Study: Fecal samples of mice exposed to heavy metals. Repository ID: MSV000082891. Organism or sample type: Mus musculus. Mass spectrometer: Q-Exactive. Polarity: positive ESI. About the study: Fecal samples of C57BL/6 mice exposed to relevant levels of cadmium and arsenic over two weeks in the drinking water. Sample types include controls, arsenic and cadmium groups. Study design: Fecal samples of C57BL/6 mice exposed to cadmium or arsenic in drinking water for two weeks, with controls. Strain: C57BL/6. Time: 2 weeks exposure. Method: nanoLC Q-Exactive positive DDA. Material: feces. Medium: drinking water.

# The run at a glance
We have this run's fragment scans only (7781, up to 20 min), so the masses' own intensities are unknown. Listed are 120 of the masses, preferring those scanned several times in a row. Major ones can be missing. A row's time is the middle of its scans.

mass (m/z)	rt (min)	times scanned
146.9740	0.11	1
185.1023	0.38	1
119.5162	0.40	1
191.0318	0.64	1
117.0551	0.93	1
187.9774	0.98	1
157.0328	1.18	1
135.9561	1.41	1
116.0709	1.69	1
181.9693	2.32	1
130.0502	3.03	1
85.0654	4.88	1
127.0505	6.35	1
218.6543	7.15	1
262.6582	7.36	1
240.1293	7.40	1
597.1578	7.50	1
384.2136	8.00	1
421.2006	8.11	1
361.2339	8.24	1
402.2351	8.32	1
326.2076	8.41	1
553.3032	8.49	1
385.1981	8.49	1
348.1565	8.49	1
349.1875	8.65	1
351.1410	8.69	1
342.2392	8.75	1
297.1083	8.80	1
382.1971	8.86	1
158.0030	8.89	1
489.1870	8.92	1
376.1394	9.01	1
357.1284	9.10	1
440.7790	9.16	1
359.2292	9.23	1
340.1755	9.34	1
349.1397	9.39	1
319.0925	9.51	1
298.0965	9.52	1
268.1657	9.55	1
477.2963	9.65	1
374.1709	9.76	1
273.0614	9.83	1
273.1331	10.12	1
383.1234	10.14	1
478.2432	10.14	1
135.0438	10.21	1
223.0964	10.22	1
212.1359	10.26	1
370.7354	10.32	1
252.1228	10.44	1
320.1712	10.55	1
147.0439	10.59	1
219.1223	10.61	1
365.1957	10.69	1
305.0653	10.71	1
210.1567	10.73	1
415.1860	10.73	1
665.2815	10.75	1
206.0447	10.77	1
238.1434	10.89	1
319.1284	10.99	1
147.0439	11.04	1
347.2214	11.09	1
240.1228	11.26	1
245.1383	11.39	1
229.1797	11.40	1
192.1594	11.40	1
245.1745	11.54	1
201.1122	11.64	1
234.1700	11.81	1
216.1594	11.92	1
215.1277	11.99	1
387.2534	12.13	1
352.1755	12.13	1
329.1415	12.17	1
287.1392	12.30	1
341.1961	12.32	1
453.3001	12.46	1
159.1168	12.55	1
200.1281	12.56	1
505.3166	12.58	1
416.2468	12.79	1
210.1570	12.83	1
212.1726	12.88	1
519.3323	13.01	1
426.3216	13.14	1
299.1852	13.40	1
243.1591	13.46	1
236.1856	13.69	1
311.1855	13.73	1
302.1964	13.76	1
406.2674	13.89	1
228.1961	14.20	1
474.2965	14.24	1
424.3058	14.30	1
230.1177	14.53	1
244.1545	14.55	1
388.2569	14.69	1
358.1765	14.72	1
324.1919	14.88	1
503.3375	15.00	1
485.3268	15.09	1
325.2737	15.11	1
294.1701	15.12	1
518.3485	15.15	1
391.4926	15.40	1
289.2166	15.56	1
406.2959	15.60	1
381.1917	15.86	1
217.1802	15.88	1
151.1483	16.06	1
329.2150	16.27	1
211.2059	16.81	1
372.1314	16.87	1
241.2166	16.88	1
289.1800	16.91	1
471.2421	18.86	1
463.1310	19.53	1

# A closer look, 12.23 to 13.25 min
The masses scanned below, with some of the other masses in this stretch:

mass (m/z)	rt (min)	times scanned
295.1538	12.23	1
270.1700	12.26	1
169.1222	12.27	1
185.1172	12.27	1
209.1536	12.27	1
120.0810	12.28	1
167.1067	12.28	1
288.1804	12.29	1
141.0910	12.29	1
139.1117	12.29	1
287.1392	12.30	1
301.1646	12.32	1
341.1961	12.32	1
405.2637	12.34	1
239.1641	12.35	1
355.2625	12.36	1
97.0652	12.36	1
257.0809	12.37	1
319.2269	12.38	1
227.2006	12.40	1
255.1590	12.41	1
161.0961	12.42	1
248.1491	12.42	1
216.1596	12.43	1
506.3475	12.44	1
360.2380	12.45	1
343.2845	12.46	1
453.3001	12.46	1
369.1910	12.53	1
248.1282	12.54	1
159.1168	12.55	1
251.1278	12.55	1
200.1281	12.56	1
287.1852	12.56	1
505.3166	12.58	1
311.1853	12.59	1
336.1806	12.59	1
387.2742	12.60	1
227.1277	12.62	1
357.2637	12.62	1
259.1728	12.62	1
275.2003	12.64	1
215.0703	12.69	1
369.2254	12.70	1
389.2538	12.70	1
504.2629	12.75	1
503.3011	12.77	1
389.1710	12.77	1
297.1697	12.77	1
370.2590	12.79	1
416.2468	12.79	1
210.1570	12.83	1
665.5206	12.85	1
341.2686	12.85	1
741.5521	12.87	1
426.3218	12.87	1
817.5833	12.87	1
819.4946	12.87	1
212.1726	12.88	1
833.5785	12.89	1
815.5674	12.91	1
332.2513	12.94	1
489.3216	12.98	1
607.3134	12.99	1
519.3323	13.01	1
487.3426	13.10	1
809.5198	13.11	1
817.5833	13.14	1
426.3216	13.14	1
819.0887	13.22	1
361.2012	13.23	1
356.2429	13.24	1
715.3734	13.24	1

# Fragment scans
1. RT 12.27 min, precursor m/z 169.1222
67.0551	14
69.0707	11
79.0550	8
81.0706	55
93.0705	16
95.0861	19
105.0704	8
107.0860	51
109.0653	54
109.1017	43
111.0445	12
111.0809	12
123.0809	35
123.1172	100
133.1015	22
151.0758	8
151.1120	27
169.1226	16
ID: Composition C10H17O2+; not identified further. Confidence 1.00.
Peak formulas, by exact mass: 169.1226 = C10H17O2+ precursor | 151.1120 = C10H15O+ (loss of H2O) | 133.1015 = C10H13+ (loss of 2 H2O) | 123.1172 = C9H15+ (loss of CH2O2) | 123.0809 = C8H11O+ (loss of C2H6O) | 111.0809 = C7H11O+ (loss of C3H6O) | 111.0445 = C6H7O2+ (loss of C4H10) | 109.1017 = C8H13+ (loss of C2H4O2) | 109.0653 = C7H9O+ (loss of C3H8O) | 107.0860 = C8H11+ (loss of C2H6O2) | 105.0704 = C8H9+ | 95.0861 = C7H11+ (loss of C3H6O2) | 93.0705 = C7H9+ (loss of C3H8O2) | 81.0706 = C6H9+ (loss of C4H8O2) | 79.0550 = C6H7+ (loss of C4H10O2) | 69.0707 = C5H9+ | 67.0551 = C5H7+

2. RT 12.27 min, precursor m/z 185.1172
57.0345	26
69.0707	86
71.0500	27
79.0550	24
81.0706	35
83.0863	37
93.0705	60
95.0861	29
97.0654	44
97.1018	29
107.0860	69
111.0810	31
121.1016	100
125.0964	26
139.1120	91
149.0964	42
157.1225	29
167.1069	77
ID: Ion C10H17O3+, likely [M+H]+ of C10H16O3; structure open. Confidence 0.90.
Peak formulas, by exact mass: 167.1069 = C10H15O2+ (loss of H2O) | 157.1225 = C9H17O2+ (loss of CO) | 149.0964 = C10H13O+ (loss of 2 H2O) | 139.1120 = C9H15O+ (loss of CH2O2) | 125.0964 = C8H13O+ (loss of C2H4O2) | 121.1016 = C9H13+ (loss of CH2O2 + H2O) | 111.0810 = C7H11O+ (loss of C3H6O2) | 107.0860 = C8H11+ (loss of C2H6O3) | 97.1018 = C7H13+ (loss of C3H4O3) | 97.0654 = C6H9O+ (loss of C4H8O2) | 95.0861 = C7H11+ (loss of C3H6O3) | 93.0705 = C7H9+ (loss of C3H8O3) | 83.0863 = C6H11+ | 81.0706 = C6H9+ | 79.0550 = C6H7+ | 71.0500 = C4H7O+ | 69.0707 = C5H9+ | 57.0345 = C3H5O+

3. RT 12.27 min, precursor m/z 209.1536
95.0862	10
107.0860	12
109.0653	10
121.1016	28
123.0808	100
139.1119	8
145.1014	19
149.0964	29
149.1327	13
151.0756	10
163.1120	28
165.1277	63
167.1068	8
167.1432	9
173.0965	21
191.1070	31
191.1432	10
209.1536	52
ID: Composition C13H21O2+; not identified further. Confidence 1.00.
Peak formulas, by exact mass: 209.1536 = C13H21O2+ precursor | 191.1432 = C13H19O+ (loss of H2O) | 167.1432 = C11H19O+ (loss of C2H2O) | 167.1068 = C10H15O2+ (loss of C3H6) | 165.1277 = C11H17O+ (loss of C2H4O) | 163.1120 = C11H15O+ (loss of C2H6O) | 151.0756 = C9H11O2+ (loss of C4H10) | 149.1327 = C11H17+ (loss of C2H4O2) | 149.0964 = C10H13O+ (loss of C3H8O) | 145.1014 = C11H13+ | 139.1119 = C9H15O+ (loss of C4H6O) | 123.0808 = C8H11O+ (loss of C5H10O) | 121.1016 = C9H13+ (loss of C4H8O2) | 109.0653 = C7H9O+ | 107.0860 = C8H11+ | 95.0862 = C7H11+

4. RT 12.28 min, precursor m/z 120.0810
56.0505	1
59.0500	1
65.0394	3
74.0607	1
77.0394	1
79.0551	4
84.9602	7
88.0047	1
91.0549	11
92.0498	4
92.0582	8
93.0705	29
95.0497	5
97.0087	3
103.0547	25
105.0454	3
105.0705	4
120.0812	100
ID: Composition C8H10N+; not identified further. Confidence 1.00.
Peak formulas, by exact mass: 120.0812 = C8H10N+ precursor | 103.0547 = C8H7+ (loss of NH3) | 93.0705 = C7H9+ (loss of HCN) | 92.0498 = C6H6N+ (loss of C2H4) | 91.0549 = C7H7+ (loss of CH3N) | 79.0551 = C6H7+ (loss of C2H3N) | 65.0394 = C5H5+ (loss of C3H5N)

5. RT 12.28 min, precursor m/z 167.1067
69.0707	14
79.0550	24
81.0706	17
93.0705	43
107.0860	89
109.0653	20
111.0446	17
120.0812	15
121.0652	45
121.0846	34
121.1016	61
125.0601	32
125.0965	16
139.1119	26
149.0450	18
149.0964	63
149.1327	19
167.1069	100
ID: Formula only (level 4): ion C10H15O2+; adduct uncertain.
Peak formulas, by exact mass: 167.1069 = C10H15O2+ precursor | 149.0964 = C10H13O+ (loss of H2O) | 139.1119 = C9H15O+ (loss of CO) | 125.0965 = C8H13O+ (loss of C2H2O) | 125.0601 = C7H9O2+ (loss of C3H6) | 121.1016 = C9H13+ (loss of CH2O2) | 121.0652 = C8H9O+ (loss of C2H6O) | 111.0446 = C6H7O2+ (loss of C4H8) | 109.0653 = C7H9O+ (loss of C3H6O) | 107.0860 = C8H11+ (loss of C2H4O2) | 93.0705 = C7H9+ (loss of C3H6O2) | 81.0706 = C6H9+ (loss of C4H6O2) | 79.0550 = C6H7+ (loss of C4H8O2) | 69.0707 = C5H9+ (loss of C5H6O2)

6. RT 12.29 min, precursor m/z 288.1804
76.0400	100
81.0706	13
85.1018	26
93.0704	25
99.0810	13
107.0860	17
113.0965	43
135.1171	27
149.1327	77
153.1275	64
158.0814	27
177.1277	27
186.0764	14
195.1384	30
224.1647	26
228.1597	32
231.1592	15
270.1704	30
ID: Ion C14H26NO5+, likely [M+H]+ of C14H25NO5; structure open. Confidence 0.80. Class: Carboxylic acids and derivatives.
Peak formulas, by exact mass: 270.1704 = C14H24NO4+ (loss of H2O) | 231.1592 = C12H23O4+ (loss of C2H3NO) | 228.1597 = C12H22NO3+ (loss of C2H4O2) | 224.1647 = C13H22NO2+ (loss of CH2O2 + H2O) | 195.1384 = C12H19O2+ (loss of C2H7NO3) | 186.0764 = C8H12NO4+ | 177.1277 = C12H17O+ | 158.0814 = C7H12NO3+ | 153.1275 = C10H17O+ | 149.1327 = C11H17+ | 135.1171 = C10H15+ | 113.0965 = C7H13O+ | 107.0860 = C8H11+ | 99.0810 = C6H11O+ | 93.0704 = C7H9+ | 85.1018 = C6H13+ | 81.0706 = C6H9+ | 76.0400 = C2H6NO2+

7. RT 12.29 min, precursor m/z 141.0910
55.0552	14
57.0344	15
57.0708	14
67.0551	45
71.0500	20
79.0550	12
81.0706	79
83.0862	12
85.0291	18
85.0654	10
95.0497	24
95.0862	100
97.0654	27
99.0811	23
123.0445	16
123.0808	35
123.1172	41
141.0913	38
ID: Ion C8H13O2+, likely [M+H]+ of C8H12O2; structure open. Confidence 0.82.
Peak formulas, by exact mass: 141.0913 = C8H13O2+ precursor | 123.0808 = C8H11O+ (loss of H2O) | 99.0811 = C6H11O+ (loss of C2H2O) | 97.0654 = C6H9O+ (loss of C2H4O) | 95.0862 = C7H11+ (loss of CH2O2) | 95.0497 = C6H7O+ (loss of C2H6O) | 85.0654 = C5H9O+ (loss of C3H4O) | 85.0291 = C4H5O2+ (loss of C4H8) | 83.0862 = C6H11+ (loss of C2H2O2) | 81.0706 = C6H9+ (loss of C2H4O2) | 79.0550 = C6H7+ (loss of C2H6O2) | 71.0500 = C4H7O+ (loss of C4H6O) | 67.0551 = C5H7+ (loss of C3H6O2) | 57.0708 = C4H9+ (loss of C4H4O2) | 57.0344 = C3H5O+ (loss of C5H8O) | 55.0552 = C4H7+ (loss of C4H6O2)

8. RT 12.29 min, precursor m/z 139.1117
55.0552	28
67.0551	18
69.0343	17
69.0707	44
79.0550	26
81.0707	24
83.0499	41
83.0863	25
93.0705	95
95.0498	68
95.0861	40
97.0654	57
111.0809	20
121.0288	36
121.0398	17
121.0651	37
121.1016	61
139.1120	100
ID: Composition C9H15O+; not identified further. Confidence 1.00.
Peak formulas, by exact mass: 139.1120 = C9H15O+ precursor | 121.1016 = C9H13+ (loss of H2O) | 111.0809 = C7H11O+ (loss of C2H4) | 97.0654 = C6H9O+ (loss of C3H6) | 95.0861 = C7H11+ (loss of C2H4O) | 95.0498 = C6H7O+ (loss of C3H8) | 93.0705 = C7H9+ (loss of C2H6O) | 83.0863 = C6H11+ (loss of C3H4O) | 83.0499 = C5H7O+ (loss of C4H8) | 81.0707 = C6H9+ (loss of C3H6O) | 79.0550 = C6H7+ (loss of C3H8O) | 69.0707 = C5H9+ (loss of C4H6O) | 69.0343 = C4H5O+ (loss of C5H10) | 67.0551 = C5H7+ (loss of C4H8O) | 55.0552 = C4H7+ (loss of C5H8O)

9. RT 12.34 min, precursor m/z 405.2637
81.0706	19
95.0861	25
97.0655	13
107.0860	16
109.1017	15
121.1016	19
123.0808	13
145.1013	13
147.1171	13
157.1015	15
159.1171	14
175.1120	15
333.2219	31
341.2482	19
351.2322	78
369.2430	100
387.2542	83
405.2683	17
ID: Ion C24H37O5+, likely [M+H]+ of C24H36O5; structure open. Confidence 0.83. Class: Steroids and steroid derivatives.
Structure candidates for C24H36O5 [M+H]+, most likely first: 12alpha-hydroxy-3,7-diketocholanic acid, CC(CCC(=O)O)C1CCC2C3C(=O)CC4CC(=O)CCC4(C)C3CC(O)C12C: 15% | 3alpha,12alpha-Dihydroxy-6-oxo-5beta-chol-7-en-24-oic Acid, CC(CCC(=O)O)C1CCC2C3=CC(=O)C4CC(O)CCC4(C)C3CC(O)C21C: 9% | 6,7-diketolithocholic acid, CC(CCC(=O)O)C1CCC2C3C(=O)C(=O)C4CC(O)CCC4(C)C3CCC12C: 4% | 3alpha-Hydroxy-1,7-dioxo-5beta-cholan-24-oic Acid, CC(CCC(=O)O)C1CCC2C3C(=O)CC4CC(O)CC(=O)C4(C)C3CCC12C: 4% | 2beta,3beta-Dihydroxy-6-oxo-5alpha-chol-7-en-24-oic acid, CC(CCC(=O)O)C1CCC2C3=CC(=O)C4CC(O)C(O)CC4(C)C3CCC21C: 3% | none of these: 65%
Peak formulas, by exact mass: 405.2683 = C24H37O5+ precursor | 387.2542 = C24H35O4+ (loss of H2O) | 369.2430 = C24H33O3+ (loss of 2 H2O) | 351.2322 = C24H31O2+ (loss of 3 H2O) | 341.2482 = C23H33O2+ (loss of CH2O2 + H2O) | 333.2219 = C24H29O+ | 175.1120 = C12H15O+ | 159.1171 = C12H15+ | 157.1015 = C12H13+ | 147.1171 = C11H15+ | 145.1013 = C11H13+ | 123.0808 = C8H11O+ | 121.1016 = C9H13+ | 109.1017 = C8H13+ | 107.0860 = C8H11+ | 97.0655 = C6H9O+ | 95.0861 = C7H11+ | 81.0706 = C6H9+

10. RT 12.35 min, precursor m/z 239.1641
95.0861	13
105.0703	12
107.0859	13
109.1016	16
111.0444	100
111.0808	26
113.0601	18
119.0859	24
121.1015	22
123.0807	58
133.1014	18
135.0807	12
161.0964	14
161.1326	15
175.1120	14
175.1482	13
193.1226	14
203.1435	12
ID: Composition C14H23O3+; not identified further. Confidence 1.00.
Peak formulas, by exact mass: 203.1435 = C14H19O+ (loss of 2 H2O) | 193.1226 = C12H17O2+ (loss of C2H6O) | 175.1482 = C13H19+ (loss of CH2O2 + H2O) | 175.1120 = C12H15O+ | 161.1326 = C12H17+ (loss of C2H6O3) | 161.0964 = C11H13O+ | 135.0807 = C9H11O+ | 133.1014 = C10H13+ | 123.0807 = C8H11O+ | 121.1015 = C9H13+ | 119.0859 = C9H11+ | 113.0601 = C6H9O2+ | 111.0808 = C7H11O+ | 111.0444 = C6H7O2+ | 109.1016 = C8H13+ | 107.0859 = C8H11+ | 105.0703 = C8H9+ | 95.0861 = C7H11+

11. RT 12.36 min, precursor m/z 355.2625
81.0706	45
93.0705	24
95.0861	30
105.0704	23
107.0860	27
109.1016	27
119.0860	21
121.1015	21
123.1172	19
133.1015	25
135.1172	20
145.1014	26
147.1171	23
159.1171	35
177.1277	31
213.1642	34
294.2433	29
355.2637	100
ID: Composition C24H35O2+; not identified further. Confidence 1.00. Class: Steroids and steroid derivatives.
Peak formulas, by exact mass: 355.2637 = C24H35O2+ precursor | 213.1642 = C16H21+ | 177.1277 = C12H17O+ | 159.1171 = C12H15+ | 147.1171 = C11H15+ | 145.1014 = C11H13+ | 135.1172 = C10H15+ | 133.1015 = C10H13+ | 123.1172 = C9H15+ | 121.1015 = C9H13+ | 119.0860 = C9H11+ | 109.1016 = C8H13+ | 107.0860 = C8H11+ | 105.0704 = C8H9+ | 95.0861 = C7H11+ | 93.0705 = C7H9+ | 81.0706 = C6H9+

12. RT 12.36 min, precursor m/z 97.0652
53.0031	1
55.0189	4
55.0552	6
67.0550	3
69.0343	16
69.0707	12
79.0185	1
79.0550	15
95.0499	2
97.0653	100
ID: Composition C6H9O+; not identified further. Confidence 1.00.
Peak formulas, by exact mass: 97.0653 = C6H9O+ precursor | 79.0550 = C6H7+ (loss of H2O) | 69.0707 = C5H9+ (loss of CO) | 69.0343 = C4H5O+ (loss of C2H4) | 67.0550 = C5H7+ (loss of CH2O) | 55.0552 = C4H7+ (loss of C2H2O) | 55.0189 = C3H3O+ (loss of C3H6) | 53.0031 = C3HO+ (loss of C3H8)

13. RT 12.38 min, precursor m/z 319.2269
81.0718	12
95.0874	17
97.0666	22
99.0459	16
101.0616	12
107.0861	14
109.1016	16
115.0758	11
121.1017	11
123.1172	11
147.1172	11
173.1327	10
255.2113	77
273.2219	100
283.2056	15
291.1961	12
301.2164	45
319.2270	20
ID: Ion C20H31O3+, likely [M+H]+ of C20H30O3; structure open. Confidence 0.74. Class: Prenol lipids.
Structure candidates, most likely first: Isosteviol, CC12CCC3C(CCC4C(C)(C(=O)O)CCCC34C)(CC1=O)C2 as [M+H]+: 12% | Steviol, C=C1CC23CCC4C(C)(C(=O)O)CCCC4(C)C2CCC1(O)C3 as [M+H]+: 9% | C=C1CCC2C(C)(C(=O)O)CCCC2(C)C1CCC(=CCO)CO as [M+H-H2O]+: 7% | CC(C)C1=CC2(O)CCC3C(C)(C)CCCC34C(=O)OC24CC1 as [M+H]+: 5% | none of these: 67%
Peak formulas, by exact mass: 319.2270 = C20H31O3+ precursor | 301.2164 = C20H29O2+ (loss of H2O) | 291.1961 = C18H27O3+ (loss of C2H4) | 283.2056 = C20H27O+ (loss of 2 H2O) | 273.2219 = C19H29O+ (loss of CH2O2) | 255.2113 = C19H27+ (loss of CH2O2 + H2O) | 173.1327 = C13H17+ | 147.1172 = C11H15+ | 123.1172 = C9H15+ | 121.1017 = C9H13+ | 115.0758 = C6H11O2+ | 109.1016 = C8H13+ | 107.0861 = C8H11+

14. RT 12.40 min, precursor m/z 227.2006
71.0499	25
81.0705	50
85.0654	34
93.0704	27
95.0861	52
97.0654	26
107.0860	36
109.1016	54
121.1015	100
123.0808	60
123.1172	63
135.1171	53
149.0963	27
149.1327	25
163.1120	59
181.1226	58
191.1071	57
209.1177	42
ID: Ion C14H27O2+, likely [M+H]+ of C14H26O2; structure open. Confidence 0.93. Class: Fatty Acyls.
Peak formulas, by exact mass: 149.1327 = C11H17+ | 123.1172 = C9H15+ | 123.0808 = C8H11O+ | 121.1015 = C9H13+ | 109.1016 = C8H13+ | 107.0860 = C8H11+ | 97.0654 = C6H9O+ | 95.0861 = C7H11+ | 93.0704 = C7H9+ | 85.0654 = C5H9O+ | 81.0705 = C6H9+ | 71.0499 = C4H7O+

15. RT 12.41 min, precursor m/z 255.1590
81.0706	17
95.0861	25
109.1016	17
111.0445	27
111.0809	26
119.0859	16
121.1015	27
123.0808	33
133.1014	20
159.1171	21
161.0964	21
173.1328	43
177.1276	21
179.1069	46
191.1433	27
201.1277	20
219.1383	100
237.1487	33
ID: Ion C14H23O4+, likely [M+H]+ of C14H22O4; structure open. Confidence 0.86.
Peak formulas, by exact mass: 237.1487 = C14H21O3+ (loss of H2O) | 219.1383 = C14H19O2+ (loss of 2 H2O) | 201.1277 = C14H17O+ (loss of 3 H2O) | 191.1433 = C13H19O+ (loss of CH2O2 + H2O) | 179.1069 = C11H15O2+ (loss of C3H8O2) | 177.1276 = C12H17O+ (loss of C2H6O3) | 173.1328 = C13H17+ | 161.0964 = C11H13O+ | 159.1171 = C12H15+ | 133.1014 = C10H13+ | 123.0808 = C8H11O+ | 121.1015 = C9H13+ | 119.0859 = C9H11+ | 111.0809 = C7H11O+ | 111.0445 = C6H7O2+ | 109.1016 = C8H13+ | 95.0861 = C7H11+ | 81.0706 = C6H9+

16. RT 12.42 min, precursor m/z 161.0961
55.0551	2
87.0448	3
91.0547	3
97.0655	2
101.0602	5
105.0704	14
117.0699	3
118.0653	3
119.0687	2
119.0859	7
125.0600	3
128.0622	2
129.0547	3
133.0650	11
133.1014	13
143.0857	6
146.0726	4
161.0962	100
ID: Composition C11H13O+; not identified further. Confidence 0.99.
Peak formulas, by exact mass: 161.0962 = C11H13O+ precursor | 146.0726 = C10H10O+• | 143.0857 = C11H11+ (loss of H2O) | 133.1014 = C10H13+ (loss of CO) | 133.0650 = C9H9O+ (loss of C2H4) | 128.0622 = C10H8+• | 119.0859 = C9H11+ (loss of C2H2O) | 117.0699 = C9H9+ (loss of C2H4O) | 105.0704 = C8H9+ (loss of C3H4O) | 97.0655 = C6H9O+ (loss of C5H4) | 91.0547 = C7H7+ (loss of C4H6O) | 55.0551 = C4H7+

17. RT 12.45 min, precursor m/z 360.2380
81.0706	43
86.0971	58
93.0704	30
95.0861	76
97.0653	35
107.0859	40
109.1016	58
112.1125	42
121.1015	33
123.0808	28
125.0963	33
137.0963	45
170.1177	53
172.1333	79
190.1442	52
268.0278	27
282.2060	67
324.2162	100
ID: Ion C18H34NO6+, likely [M+H]+ of C18H33NO6; structure open. Confidence 0.82.
Peak formulas, by exact mass: 282.2060 = C16H28NO3+ (loss of C2H6O3) | 190.1442 = C9H20NO3+ | 172.1333 = C9H18NO2+ | 170.1177 = C9H16NO2+ | 137.0963 = C9H13O+ | 125.0963 = C8H13O+ | 123.0808 = C8H11O+ | 121.1015 = C9H13+ | 112.1125 = C7H14N+ | 109.1016 = C8H13+ | 107.0859 = C8H11+ | 97.0653 = C6H9O+ | 95.0861 = C7H11+ | 93.0704 = C7H9+ | 86.0971 = C5H12N+ | 81.0706 = C6H9+

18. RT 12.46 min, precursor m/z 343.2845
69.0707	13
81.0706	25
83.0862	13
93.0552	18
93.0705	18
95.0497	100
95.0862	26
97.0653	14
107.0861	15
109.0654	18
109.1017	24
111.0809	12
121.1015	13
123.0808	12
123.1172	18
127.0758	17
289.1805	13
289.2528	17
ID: Ion C20H39O4+, likely [M+H]+ of C20H38O4; structure open. Confidence 0.76.
Peak formulas, by exact mass: 289.2528 = C20H33O+ (loss of 3 H2O) | 127.0758 = C7H11O2+ | 123.1172 = C9H15+ | 123.0808 = C8H11O+ | 121.1015 = C9H13+ | 111.0809 = C7H11O+ | 109.1017 = C8H13+ | 109.0654 = C7H9O+ | 107.0861 = C8H11+ | 97.0653 = C6H9O+ | 95.0862 = C7H11+ | 95.0497 = C6H7O+ | 93.0705 = C7H9+ | 93.0552 = C3H9O3+ | 83.0862 = C6H11+ | 81.0706 = C6H9+ | 69.0707 = C5H9+

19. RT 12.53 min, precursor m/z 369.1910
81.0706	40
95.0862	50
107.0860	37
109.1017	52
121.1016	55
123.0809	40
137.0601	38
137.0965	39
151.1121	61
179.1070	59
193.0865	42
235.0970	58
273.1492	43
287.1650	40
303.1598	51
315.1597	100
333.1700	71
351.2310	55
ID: Ion C19H29O7+, likely [M+H]+ of C19H28O7; structure open. Confidence 0.85.
Peak formulas, by exact mass: 333.1700 = C19H25O5+ (loss of 2 H2O) | 315.1597 = C19H23O4+ (loss of 3 H2O) | 303.1598 = C18H23O4+ | 287.1650 = C18H23O3+ | 273.1492 = C17H21O3+ | 235.0970 = C13H15O4+ | 193.0865 = C11H13O3+ | 179.1070 = C11H15O2+ | 151.1121 = C10H15O+ | 137.0965 = C9H13O+ | 137.0601 = C8H9O2+ | 123.0809 = C8H11O+ | 121.1016 = C9H13+ | 109.1017 = C8H13+ | 107.0860 = C8H11+ | 95.0862 = C7H11+ | 81.0706 = C6H9+

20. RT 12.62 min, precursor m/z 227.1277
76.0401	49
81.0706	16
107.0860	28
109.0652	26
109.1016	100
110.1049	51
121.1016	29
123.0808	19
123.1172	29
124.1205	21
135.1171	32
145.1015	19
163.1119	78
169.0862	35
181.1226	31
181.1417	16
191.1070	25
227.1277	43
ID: Ion C12H19O4+, likely [M+H]+ of C12H18O4; structure open. Confidence 0.75.
Peak formulas, by exact mass: 227.1277 = C12H19O4+ precursor | 191.1070 = C12H15O2+ (loss of 2 H2O) | 181.1226 = C11H17O2+ (loss of CH2O2) | 169.0862 = C9H13O3+ (loss of C3H6O) | 163.1119 = C11H15O+ (loss of CH2O2 + H2O) | 145.1015 = C11H13+ | 135.1171 = C10H15+ (loss of C2H4O4) | 123.1172 = C9H15+ | 123.0808 = C8H11O+ | 121.1016 = C9H13+ | 109.1016 = C8H13+ | 109.0652 = C7H9O+ | 107.0860 = C8H11+ | 81.0706 = C6H9+

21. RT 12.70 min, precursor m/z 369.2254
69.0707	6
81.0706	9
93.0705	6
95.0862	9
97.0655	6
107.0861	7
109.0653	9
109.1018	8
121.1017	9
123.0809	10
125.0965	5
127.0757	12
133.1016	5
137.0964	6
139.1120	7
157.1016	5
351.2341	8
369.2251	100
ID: Small ions: 157.1016 C12H13+, 133.1016 C10H13+, 121.1017 C9H13+, 109.1018 C8H13+, 109.0653 C7H9O+, 107.0861 C8H11+, 97.0655 C6H9O+, 95.0862 C7H11+, 93.0705 C7H9+, 81.0706 C6H9+, 69.0707 C5H9+. Ranked ion formulas (unconfirmed): C20H33O6+, score 0.27. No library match.

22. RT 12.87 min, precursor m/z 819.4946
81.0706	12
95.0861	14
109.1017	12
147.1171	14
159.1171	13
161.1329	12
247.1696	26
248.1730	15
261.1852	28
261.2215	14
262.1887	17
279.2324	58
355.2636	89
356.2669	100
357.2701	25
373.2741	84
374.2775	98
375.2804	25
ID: Small ions: 161.1329 C12H17+, 159.1171 C12H15+, 147.1171 C11H15+, 109.1017 C8H13+, 95.0861 C7H11+, 81.0706 C6H9+. Formula: undetermined. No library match.

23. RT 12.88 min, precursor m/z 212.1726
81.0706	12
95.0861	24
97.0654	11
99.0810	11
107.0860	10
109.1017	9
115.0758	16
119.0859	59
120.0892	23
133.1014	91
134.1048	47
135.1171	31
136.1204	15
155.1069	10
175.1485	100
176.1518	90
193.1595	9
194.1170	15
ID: Ion C13H23O2+, likely [M+H]+ of C13H22O2; structure open. The selected precursor is its M+1 isotope peak. Confidence 0.88.

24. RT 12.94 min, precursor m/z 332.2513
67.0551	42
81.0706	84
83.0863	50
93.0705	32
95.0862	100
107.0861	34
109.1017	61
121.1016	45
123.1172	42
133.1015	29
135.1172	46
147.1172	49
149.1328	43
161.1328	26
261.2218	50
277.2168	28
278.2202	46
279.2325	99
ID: Precursor loses 3 H2O to 278.2202. Small ions: 123.1172 C9H15+, 121.1016 C9H13+, 109.1017 C8H13+, 107.0861 C8H11+, 95.0862 C7H11+, 93.0705 C7H9+, 83.0863 C6H11+, 81.0706 C6H9+, 67.0551 C5H7+. Formula: undetermined. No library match.

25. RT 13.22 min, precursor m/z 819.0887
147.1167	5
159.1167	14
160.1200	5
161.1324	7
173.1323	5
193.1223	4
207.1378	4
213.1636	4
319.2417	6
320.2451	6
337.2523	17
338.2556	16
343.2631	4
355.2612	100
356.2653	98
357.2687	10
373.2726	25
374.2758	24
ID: Small ions: 173.1323 C13H17+, 161.1324 C12H17+, 159.1167 C12H15+. Formula: undetermined. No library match.

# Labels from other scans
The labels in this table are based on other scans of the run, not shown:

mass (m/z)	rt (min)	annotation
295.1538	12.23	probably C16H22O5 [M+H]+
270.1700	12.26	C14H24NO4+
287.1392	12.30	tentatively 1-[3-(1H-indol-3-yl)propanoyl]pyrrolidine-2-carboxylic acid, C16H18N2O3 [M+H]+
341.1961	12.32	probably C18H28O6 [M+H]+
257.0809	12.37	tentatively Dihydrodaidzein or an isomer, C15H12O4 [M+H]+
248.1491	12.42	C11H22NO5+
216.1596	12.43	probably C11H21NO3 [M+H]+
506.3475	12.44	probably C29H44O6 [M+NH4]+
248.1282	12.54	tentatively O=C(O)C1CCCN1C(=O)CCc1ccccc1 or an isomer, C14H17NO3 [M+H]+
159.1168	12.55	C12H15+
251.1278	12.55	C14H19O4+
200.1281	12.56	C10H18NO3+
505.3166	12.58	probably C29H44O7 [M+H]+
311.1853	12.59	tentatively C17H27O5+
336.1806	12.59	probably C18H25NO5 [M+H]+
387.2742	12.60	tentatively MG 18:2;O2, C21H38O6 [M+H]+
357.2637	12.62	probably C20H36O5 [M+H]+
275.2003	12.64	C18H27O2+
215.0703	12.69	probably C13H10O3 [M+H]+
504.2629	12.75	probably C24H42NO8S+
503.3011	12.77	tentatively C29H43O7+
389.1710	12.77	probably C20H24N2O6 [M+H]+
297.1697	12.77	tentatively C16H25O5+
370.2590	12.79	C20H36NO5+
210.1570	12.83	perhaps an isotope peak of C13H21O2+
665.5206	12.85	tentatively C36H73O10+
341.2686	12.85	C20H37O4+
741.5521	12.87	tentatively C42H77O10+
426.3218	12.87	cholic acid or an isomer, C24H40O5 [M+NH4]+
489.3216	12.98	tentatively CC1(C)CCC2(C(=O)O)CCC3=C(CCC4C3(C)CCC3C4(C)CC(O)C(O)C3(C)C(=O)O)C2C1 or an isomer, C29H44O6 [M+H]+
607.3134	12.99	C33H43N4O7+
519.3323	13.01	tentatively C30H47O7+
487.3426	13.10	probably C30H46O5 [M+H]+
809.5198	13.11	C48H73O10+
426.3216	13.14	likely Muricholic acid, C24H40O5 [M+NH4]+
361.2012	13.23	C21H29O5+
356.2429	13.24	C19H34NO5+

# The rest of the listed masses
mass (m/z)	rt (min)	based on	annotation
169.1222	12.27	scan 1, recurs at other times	C10H17O2+ (perhaps background, or a peak's tail)
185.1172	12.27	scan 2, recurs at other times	probably C10H16O3 [M+H]+ (perhaps background, or a peak's tail)
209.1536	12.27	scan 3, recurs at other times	C13H21O2+ (perhaps background, or a peak's tail)
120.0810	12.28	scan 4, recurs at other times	C8H10N+ (perhaps background, or a peak's tail)
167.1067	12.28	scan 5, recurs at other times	C10H15O2+ (perhaps background, or a peak's tail)
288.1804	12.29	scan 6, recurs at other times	probably C14H25NO5 [M+H]+ (perhaps background, or a peak's tail)
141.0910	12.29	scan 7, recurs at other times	probably C8H12O2 [M+H]+ (perhaps background, or a peak's tail)
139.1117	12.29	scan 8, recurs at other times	C9H15O+ (perhaps background, or a peak's tail)
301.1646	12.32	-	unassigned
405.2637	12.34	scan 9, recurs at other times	probably C24H36O5 [M+H]+ (perhaps background, or a peak's tail)
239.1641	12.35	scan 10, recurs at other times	C14H23O3+ (perhaps background, or a peak's tail)
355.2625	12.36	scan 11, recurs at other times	C24H35O2+ (perhaps background, or a peak's tail)
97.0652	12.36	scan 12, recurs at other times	C6H9O+ (perhaps background, or a peak's tail)
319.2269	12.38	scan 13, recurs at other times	probably C20H30O3 [M+H]+ (perhaps background, or a peak's tail)
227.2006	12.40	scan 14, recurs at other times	probably C14H26O2 [M+H]+ (perhaps background, or a peak's tail)
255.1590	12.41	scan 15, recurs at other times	probably C14H22O4 [M+H]+ (perhaps background, or a peak's tail)
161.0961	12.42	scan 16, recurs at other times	C11H13O+ (perhaps background, or a peak's tail)
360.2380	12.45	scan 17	probably C18H33NO6 [M+H]+
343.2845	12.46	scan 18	probably C20H38O4 [M+H]+
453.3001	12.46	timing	probably [M+H-2H2O]+ of the molecule that gives 506.3475 (C29H44O6)
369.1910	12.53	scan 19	probably C19H28O7 [M+H]+
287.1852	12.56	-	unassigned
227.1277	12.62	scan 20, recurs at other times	probably C12H18O4 [M+H]+ (perhaps background, or a peak's tail)
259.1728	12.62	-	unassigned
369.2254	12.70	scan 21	unassigned
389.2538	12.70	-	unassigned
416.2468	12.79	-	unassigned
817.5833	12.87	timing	probably [2M+H]+ of the molecule that gives 426.3218 (cholic acid or an isomer)
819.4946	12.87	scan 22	unassigned
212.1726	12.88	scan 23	perhaps an isotope peak of C13H23O2+
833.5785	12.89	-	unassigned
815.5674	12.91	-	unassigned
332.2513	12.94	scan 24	unassigned
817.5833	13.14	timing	probably [2M+H]+ of the molecule that gives 426.3216 (likely Muricholic acid)
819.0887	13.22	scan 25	unassigned
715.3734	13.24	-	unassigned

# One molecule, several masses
- At 12.44 min, 2 masses probably come from one molecule, C29H44O6: 506.3475 [M+NH4]+ and 453.3001 [M+H-2H2O]+.
- At 12.87 min, 2 masses probably come from one molecule, cholic acid or an isomer (C24H40O5): 426.3218 [M+NH4]+ and 817.5833 [2M+H]+.
- At 13.14 min, 2 masses probably come from one molecule, likely Muricholic acid (C24H40O5): 426.3216 [M+NH4]+ and 817.5833 [2M+H]+.